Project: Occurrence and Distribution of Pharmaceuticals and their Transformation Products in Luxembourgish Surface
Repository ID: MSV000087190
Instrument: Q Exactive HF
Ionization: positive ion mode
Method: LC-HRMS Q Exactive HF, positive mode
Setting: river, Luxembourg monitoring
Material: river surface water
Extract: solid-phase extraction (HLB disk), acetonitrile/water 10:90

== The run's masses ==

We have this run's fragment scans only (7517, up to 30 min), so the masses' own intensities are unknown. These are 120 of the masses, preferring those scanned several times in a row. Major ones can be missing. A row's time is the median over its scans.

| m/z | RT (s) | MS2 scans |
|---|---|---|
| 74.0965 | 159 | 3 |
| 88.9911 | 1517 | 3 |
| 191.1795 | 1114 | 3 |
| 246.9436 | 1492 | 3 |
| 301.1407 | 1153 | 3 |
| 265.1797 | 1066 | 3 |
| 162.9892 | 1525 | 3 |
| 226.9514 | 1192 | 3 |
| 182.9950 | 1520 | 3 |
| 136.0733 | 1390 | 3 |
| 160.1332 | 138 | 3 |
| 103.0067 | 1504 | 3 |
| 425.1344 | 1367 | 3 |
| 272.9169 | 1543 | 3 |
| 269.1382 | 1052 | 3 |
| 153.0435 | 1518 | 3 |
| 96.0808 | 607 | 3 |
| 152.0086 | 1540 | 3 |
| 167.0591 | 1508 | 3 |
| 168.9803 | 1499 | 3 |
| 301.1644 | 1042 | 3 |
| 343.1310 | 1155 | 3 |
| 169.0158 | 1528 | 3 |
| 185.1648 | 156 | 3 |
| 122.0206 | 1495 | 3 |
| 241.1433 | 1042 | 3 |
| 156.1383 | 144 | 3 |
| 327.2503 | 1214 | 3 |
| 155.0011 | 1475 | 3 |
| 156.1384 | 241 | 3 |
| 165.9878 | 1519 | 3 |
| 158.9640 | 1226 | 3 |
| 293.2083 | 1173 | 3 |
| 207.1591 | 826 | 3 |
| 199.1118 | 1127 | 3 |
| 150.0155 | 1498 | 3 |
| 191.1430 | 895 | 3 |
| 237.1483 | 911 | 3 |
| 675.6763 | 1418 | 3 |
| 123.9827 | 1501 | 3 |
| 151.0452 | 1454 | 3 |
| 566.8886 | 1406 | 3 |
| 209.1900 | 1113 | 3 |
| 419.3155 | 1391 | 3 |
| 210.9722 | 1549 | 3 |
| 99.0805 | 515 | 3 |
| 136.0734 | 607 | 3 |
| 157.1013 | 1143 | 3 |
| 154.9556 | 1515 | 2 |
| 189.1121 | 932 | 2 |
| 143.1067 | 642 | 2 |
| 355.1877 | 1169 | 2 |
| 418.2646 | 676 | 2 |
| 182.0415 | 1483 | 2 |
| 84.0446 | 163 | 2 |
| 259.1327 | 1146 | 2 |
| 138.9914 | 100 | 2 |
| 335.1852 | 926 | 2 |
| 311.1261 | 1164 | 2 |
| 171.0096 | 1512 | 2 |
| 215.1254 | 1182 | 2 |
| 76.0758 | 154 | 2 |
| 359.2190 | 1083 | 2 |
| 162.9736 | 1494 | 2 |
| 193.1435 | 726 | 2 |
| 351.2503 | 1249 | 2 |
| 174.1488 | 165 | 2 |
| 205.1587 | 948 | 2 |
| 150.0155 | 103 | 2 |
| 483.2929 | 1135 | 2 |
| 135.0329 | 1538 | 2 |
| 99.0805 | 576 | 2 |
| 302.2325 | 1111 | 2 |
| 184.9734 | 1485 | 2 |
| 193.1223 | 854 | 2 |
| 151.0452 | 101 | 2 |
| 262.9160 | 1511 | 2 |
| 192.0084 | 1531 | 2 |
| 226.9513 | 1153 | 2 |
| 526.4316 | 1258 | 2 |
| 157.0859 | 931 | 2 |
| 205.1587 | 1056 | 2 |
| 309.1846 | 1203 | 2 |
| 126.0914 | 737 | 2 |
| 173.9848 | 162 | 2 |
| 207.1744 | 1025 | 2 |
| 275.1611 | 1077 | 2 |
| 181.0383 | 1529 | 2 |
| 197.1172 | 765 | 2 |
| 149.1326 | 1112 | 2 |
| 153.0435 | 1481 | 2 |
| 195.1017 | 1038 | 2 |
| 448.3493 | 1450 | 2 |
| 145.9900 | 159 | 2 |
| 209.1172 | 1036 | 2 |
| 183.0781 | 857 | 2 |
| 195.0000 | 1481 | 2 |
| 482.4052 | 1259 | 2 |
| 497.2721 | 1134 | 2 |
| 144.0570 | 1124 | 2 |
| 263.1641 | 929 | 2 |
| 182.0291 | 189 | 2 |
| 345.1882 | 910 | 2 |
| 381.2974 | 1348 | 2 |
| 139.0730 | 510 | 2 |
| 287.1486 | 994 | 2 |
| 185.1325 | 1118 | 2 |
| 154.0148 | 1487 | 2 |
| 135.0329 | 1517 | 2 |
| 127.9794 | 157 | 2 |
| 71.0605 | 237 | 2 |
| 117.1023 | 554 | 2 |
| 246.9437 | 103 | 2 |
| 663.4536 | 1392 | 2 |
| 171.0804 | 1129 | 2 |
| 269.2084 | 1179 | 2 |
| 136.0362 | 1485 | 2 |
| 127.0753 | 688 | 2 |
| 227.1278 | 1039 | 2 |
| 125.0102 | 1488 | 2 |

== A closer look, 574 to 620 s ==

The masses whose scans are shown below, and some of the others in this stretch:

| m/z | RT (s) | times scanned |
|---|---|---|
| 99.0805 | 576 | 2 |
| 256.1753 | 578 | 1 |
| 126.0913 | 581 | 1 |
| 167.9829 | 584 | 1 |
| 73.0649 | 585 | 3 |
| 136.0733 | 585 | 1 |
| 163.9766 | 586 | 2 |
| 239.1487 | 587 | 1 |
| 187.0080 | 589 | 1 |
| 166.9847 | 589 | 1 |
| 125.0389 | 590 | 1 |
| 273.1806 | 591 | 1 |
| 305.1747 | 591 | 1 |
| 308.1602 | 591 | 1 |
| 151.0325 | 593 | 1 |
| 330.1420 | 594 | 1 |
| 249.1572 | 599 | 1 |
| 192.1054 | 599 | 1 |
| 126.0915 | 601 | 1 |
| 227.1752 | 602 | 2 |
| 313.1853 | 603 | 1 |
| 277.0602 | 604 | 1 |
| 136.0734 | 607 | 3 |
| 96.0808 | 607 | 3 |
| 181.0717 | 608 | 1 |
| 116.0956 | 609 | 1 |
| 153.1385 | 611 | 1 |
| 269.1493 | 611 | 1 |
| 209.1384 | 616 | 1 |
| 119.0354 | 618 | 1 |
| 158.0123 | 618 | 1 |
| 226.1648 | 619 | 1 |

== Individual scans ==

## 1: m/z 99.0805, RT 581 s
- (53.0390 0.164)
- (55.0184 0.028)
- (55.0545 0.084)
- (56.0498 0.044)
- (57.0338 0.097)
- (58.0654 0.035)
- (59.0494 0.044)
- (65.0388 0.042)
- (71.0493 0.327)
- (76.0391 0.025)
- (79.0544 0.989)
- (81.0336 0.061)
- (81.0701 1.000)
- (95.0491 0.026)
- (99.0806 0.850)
Ion C6H11O+, likely [M+H]+ of C6H10O; structure open.
Peaks: 53.0390: C4H5+ loss of C2H6O; 55.0545: C4H7+ loss of C2H4O; 57.0338: C3H5O+ loss of C3H6; 59.0494: C3H7O+ loss of C3H4; 65.0388: C5H5+; 71.0493: C4H7O+ loss of C2H4; 81.0701: C6H9+ loss of H2O; 99.0806: precursor
Chance of each structure for C6H10O [M+H]+: Cyclohexanone, O=C1CCCCC1: 0.12; 3-methylcyclopentanone, CC1CCC(=O)C1: 0.08; 4-hexen-3-one, CC=CC(=O)CC: 0.07; other: 0.73

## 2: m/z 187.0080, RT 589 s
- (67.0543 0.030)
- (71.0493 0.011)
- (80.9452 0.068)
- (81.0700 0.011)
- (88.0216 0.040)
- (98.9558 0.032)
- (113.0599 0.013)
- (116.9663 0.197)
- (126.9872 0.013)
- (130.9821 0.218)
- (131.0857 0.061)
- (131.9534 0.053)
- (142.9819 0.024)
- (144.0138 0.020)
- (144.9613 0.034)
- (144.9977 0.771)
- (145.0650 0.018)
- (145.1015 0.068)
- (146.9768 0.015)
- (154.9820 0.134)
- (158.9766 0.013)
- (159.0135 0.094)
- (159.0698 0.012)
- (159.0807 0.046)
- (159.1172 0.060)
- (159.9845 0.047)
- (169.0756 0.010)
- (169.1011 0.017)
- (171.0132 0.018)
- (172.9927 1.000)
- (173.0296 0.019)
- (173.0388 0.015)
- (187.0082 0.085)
Mass differences fit CH4O to 154.9820, C2H2O to 144.9977.

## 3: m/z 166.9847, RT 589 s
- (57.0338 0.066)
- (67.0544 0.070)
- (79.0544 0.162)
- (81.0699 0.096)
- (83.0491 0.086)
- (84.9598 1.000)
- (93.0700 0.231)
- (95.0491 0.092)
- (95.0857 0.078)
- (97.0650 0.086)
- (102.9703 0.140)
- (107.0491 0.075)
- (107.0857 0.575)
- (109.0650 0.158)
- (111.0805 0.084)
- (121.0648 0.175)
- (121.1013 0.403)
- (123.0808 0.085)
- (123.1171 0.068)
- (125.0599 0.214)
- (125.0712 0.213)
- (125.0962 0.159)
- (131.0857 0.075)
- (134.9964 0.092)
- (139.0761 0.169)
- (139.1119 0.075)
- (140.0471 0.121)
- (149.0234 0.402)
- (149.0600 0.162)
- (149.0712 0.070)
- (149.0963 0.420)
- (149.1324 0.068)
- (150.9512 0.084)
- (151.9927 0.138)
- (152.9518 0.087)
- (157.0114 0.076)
Not annotated.

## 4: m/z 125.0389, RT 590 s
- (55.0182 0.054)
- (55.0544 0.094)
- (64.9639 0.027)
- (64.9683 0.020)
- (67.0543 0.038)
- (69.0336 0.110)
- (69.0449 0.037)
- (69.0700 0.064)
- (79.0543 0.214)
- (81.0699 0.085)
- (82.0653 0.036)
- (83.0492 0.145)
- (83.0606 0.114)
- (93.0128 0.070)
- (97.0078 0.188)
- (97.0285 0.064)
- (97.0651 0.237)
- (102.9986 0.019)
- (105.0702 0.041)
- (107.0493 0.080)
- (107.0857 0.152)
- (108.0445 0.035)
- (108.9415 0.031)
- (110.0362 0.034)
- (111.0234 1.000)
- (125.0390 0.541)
Mass differences fit C2H4 to 97.0078.

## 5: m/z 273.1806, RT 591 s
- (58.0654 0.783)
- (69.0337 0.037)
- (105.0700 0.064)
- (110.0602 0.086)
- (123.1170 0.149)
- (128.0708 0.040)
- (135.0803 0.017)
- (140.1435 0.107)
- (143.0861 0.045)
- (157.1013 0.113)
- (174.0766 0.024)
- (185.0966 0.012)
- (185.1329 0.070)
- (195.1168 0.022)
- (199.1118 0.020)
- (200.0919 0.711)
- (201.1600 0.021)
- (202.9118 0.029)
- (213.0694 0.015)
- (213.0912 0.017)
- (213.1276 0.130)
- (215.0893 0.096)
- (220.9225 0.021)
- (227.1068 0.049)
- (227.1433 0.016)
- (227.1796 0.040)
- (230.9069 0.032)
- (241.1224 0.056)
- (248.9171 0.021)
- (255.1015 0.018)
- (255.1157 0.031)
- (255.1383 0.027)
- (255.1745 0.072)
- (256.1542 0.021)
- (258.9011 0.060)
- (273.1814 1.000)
Tentative composition C13H25N2O4+. The call may need more than this one scan.
Peaks: 58.0654: C3H8N+; 69.0337: C4H5O+; 105.0700: C8H9+; 110.0602: C6H8NO+; 123.1170: C9H15+; 128.0708: C6H10NO2+; 140.1435: C9H18N+; 143.0861: C11H11+; 157.1013: C12H13+; 200.0919: C9H14NO4+ loss of C4H11N; 273.1814: precursor
Chance of each structure for C13H24N2O4 [M+H]+: COC(=O)CCCCCNC(=O)CCCCC(N)=O (in silico): 0.12; other: 0.88

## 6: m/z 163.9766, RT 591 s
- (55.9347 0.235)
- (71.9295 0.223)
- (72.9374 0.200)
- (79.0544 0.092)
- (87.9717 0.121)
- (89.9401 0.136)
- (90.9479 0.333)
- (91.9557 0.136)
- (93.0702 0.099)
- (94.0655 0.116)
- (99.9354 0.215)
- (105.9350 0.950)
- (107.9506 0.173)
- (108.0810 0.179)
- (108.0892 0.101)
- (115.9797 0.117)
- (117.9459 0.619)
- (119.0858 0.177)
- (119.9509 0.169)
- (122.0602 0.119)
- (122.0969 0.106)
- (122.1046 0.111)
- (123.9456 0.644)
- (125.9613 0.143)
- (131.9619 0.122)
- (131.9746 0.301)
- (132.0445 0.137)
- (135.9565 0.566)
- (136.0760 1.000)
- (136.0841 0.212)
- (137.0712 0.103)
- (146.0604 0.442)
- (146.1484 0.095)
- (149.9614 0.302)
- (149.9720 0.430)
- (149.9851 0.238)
Likely inorganic or metal-containing ion.

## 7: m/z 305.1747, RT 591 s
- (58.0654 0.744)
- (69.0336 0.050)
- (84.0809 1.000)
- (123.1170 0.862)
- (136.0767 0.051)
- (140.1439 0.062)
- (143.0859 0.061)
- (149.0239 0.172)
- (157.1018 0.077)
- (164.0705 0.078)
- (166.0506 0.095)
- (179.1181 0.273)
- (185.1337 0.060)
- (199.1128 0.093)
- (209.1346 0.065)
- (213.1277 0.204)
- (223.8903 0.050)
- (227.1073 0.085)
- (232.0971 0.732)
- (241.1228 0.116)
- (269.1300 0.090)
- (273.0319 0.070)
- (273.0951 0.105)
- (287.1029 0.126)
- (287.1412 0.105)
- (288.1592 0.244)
Fragments with one fitting formula: 157.1018 C12H13+, 143.0859 C11H11+, 140.1439 C9H18N+, 123.1170 C9H15+, 84.0809 C5H10N+, 58.0654 C3H8N+. Often a marker: 84.0809 (lysine or pipecolate immonium); isomers are possible.

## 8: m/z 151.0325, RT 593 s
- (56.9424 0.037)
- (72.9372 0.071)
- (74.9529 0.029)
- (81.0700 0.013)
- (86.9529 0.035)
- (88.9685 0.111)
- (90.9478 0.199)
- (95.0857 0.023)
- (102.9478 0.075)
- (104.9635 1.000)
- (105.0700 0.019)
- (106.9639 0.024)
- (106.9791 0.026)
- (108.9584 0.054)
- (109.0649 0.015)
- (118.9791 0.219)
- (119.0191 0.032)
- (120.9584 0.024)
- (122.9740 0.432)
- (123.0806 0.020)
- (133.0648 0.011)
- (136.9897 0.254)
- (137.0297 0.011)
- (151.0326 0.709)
Likely inorganic or metal-containing ion.

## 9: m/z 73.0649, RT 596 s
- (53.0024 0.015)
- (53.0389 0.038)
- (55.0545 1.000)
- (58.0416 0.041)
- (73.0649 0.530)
Ion C4H9O+, likely [M+H]+ of C4H8O; structure open. Likely class: Organooxygen compounds.
Peaks: 55.0545: C4H7+ loss of H2O; 73.0649: precursor
Chance of each structure for C4H8O [M+H]+: Butanone, CCC(C)=O: 0.47; 2-methylpropanal, CC(C)C=O: 0.11; other: 0.42

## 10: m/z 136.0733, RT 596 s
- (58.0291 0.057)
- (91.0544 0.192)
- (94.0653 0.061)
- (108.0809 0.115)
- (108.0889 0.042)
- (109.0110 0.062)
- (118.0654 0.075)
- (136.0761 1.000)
Composition C8H10NO+; not identified further.
Peaks: 58.0291: C2H4NO+ loss of C6H6; 91.0544: C7H7+ loss of CH3NO; 94.0653: C6H8N+ loss of C2H2O; 108.0809: C7H10N+ loss of CO; 118.0654: C8H8N+ loss of H2O; 136.0761: precursor

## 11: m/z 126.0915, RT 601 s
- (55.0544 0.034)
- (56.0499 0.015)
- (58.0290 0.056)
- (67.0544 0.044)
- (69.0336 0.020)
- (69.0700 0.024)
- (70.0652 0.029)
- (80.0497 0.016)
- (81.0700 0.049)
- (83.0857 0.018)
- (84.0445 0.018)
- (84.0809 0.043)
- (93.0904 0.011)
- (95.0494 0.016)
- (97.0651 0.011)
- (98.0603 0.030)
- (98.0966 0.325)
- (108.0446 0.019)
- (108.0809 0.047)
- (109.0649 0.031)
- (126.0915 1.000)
Composition C7H12NO+; not identified further.
Peaks: 55.0544: C4H7+ loss of C3H5NO; 56.0499: C3H6N+ loss of C4H6O; 58.0290: C2H4NO+ loss of C5H8; 67.0544: C5H7+ loss of C2H5NO; 69.0336: C4H5O+ loss of C3H7N; 69.0700: C5H9+ loss of C2H3NO; 70.0652: C4H8N+ loss of C3H4O; 80.0497: C5H6N+ loss of C2H6O; 81.0700: C6H9+ loss of CH3NO; 83.0857: C6H11+ loss of HNCO; 84.0445: C4H6NO+ loss of C3H6; 84.0809: C5H10N+ loss of C2H2O; 95.0494: C6H7O+ loss of CH5N; 98.0603: C5H8NO+ loss of C2H4; 98.0966: C6H12N+ loss of CO; 108.0809: C7H10N+ loss of H2O; 109.0649: C7H9O+ loss of NH3; 126.0915: precursor

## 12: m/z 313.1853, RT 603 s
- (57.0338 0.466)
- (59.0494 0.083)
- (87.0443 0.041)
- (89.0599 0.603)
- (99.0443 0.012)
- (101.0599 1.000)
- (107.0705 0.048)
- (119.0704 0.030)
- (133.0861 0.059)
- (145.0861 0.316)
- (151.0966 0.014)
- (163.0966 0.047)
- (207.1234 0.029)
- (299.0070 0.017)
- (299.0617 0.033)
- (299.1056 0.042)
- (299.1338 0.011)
Ion C13H29O8+, likely [M+H]+ of C13H28O8; structure open. Likely class: Glycerolipids.
Peaks: 57.0338: C3H5O+; 59.0494: C3H7O+; 87.0443: C4H7O2+; 89.0599: C4H9O2+; 101.0599: C5H9O2+; 107.0705: C4H11O3+; 133.0861: C6H13O3+; 145.0861: C7H13O3+; 163.0966: C7H15O4+
Chance of each structure for C13H28O8 [M+H]+: OCCOCCOCCOCC(O)COCCOCCO (in silico): 0.13; OCCOCCOCCOCC(CO)OCCOCCO: 0.08; OCCOCCOCC(COCCO)OCCOCCO: 0.04; pentaerythritol ethoxylate (3/4 EO/OH), OCCOCC(COCCO)(COCCO)COCCO: 0.03; other: 0.72

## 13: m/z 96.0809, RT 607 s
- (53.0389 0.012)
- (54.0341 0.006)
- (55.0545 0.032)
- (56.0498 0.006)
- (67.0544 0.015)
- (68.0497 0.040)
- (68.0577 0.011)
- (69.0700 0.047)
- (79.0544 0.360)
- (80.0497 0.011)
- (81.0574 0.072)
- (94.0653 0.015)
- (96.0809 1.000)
Composition C6H10N+; not identified further.
Peaks: 55.0545: C4H7+ loss of C2H3N; 67.0544: C5H7+ loss of CH3N; 68.0497: C4H6N+ loss of C2H4; 69.0700: C5H9+ loss of HCN; 79.0544: C6H7+ loss of NH3; 96.0809: precursor

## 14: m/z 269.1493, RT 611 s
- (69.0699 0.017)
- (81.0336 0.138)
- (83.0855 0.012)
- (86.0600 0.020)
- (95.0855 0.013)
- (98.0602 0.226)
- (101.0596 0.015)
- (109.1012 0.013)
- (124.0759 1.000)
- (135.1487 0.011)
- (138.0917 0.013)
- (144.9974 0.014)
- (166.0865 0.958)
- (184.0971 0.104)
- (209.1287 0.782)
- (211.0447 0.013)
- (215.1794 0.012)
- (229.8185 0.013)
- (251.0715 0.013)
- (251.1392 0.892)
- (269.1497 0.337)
Ion C13H21N2O4+, likely [M+H]+ of C13H20N2O4; structure open.
Peaks: 81.0336: C5H5O+; 98.0602: C5H8NO+; 124.0759: C7H10NO+; 166.0865: C9H12NO2+; 184.0971: C9H14NO3+ loss of C4H7NO; 209.1287: C11H17N2O2+ loss of C2H4O2; 251.1392: C13H19N2O3+ loss of H2O; 269.1497: precursor
Chance of each structure for C13H20N2O4 [M+H]+: O=C(O)CC(CCN1CCCC1=O)N1CCCC1=O (in silico): 0.15; other: 0.85

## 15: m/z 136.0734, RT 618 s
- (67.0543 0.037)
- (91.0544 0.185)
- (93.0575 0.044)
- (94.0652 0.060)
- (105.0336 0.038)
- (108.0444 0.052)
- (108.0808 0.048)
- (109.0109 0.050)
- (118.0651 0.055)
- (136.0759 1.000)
Composition C8H10NO+; not identified further.
Peaks: 67.0543: C5H7+ loss of C3H3NO; 91.0544: C7H7+ loss of CH3NO; 94.0652: C6H8N+ loss of C2H2O; 105.0336: C7H5O+ loss of CH5N; 108.0444: C6H6NO+ loss of C2H4; 108.0808: C7H10N+ loss of CO; 118.0651: C8H8N+ loss of H2O; 136.0759: precursor

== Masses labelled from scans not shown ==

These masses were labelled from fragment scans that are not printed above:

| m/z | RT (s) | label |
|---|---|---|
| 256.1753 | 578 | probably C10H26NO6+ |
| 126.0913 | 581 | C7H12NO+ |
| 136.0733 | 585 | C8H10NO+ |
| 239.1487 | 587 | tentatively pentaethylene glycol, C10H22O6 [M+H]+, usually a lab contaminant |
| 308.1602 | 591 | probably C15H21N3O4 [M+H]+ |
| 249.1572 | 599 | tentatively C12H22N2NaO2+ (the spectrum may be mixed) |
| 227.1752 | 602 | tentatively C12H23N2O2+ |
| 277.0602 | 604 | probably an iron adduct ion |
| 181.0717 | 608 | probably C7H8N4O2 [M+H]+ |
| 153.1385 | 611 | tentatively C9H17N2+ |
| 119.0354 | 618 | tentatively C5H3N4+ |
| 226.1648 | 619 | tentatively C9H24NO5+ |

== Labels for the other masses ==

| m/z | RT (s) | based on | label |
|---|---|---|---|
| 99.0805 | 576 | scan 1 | probably C6H10O [M+H]+ |
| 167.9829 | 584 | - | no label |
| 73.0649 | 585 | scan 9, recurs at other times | probably C4H8O [M+H]+ (perhaps background, or a peak's tail) |
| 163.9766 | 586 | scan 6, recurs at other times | probably an inorganic or metal-containing ion (perhaps background, or a peak's tail) |
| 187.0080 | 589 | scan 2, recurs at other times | no label (perhaps background, or a peak's tail) |
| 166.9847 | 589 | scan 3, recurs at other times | no label (perhaps background, or a peak's tail) |
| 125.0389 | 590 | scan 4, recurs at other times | no label (perhaps background, or a peak's tail) |
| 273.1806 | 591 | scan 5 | tentatively C13H25N2O4+ |
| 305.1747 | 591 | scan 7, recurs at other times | no label (perhaps background, or a peak's tail) |
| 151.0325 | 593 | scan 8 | probably an inorganic or metal-containing ion |
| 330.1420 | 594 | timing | probably [M+Na]+ of the molecule that gives 308.1602 (C15H21N3O4) |
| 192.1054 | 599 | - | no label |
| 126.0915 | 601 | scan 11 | C7H12NO+ |
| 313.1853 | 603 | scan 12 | probably C13H28O8 [M+H]+ |
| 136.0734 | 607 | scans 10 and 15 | C8H10NO+ |
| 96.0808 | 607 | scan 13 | C6H10N+ |
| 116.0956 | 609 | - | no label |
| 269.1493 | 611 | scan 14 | probably C13H20N2O4 [M+H]+ |
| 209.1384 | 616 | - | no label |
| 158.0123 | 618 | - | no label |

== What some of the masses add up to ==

- At 591 s, 2 masses probably come from one molecule, C15H21N3O4: 308.1602 [M+H]+ and 330.1420 [M+Na]+.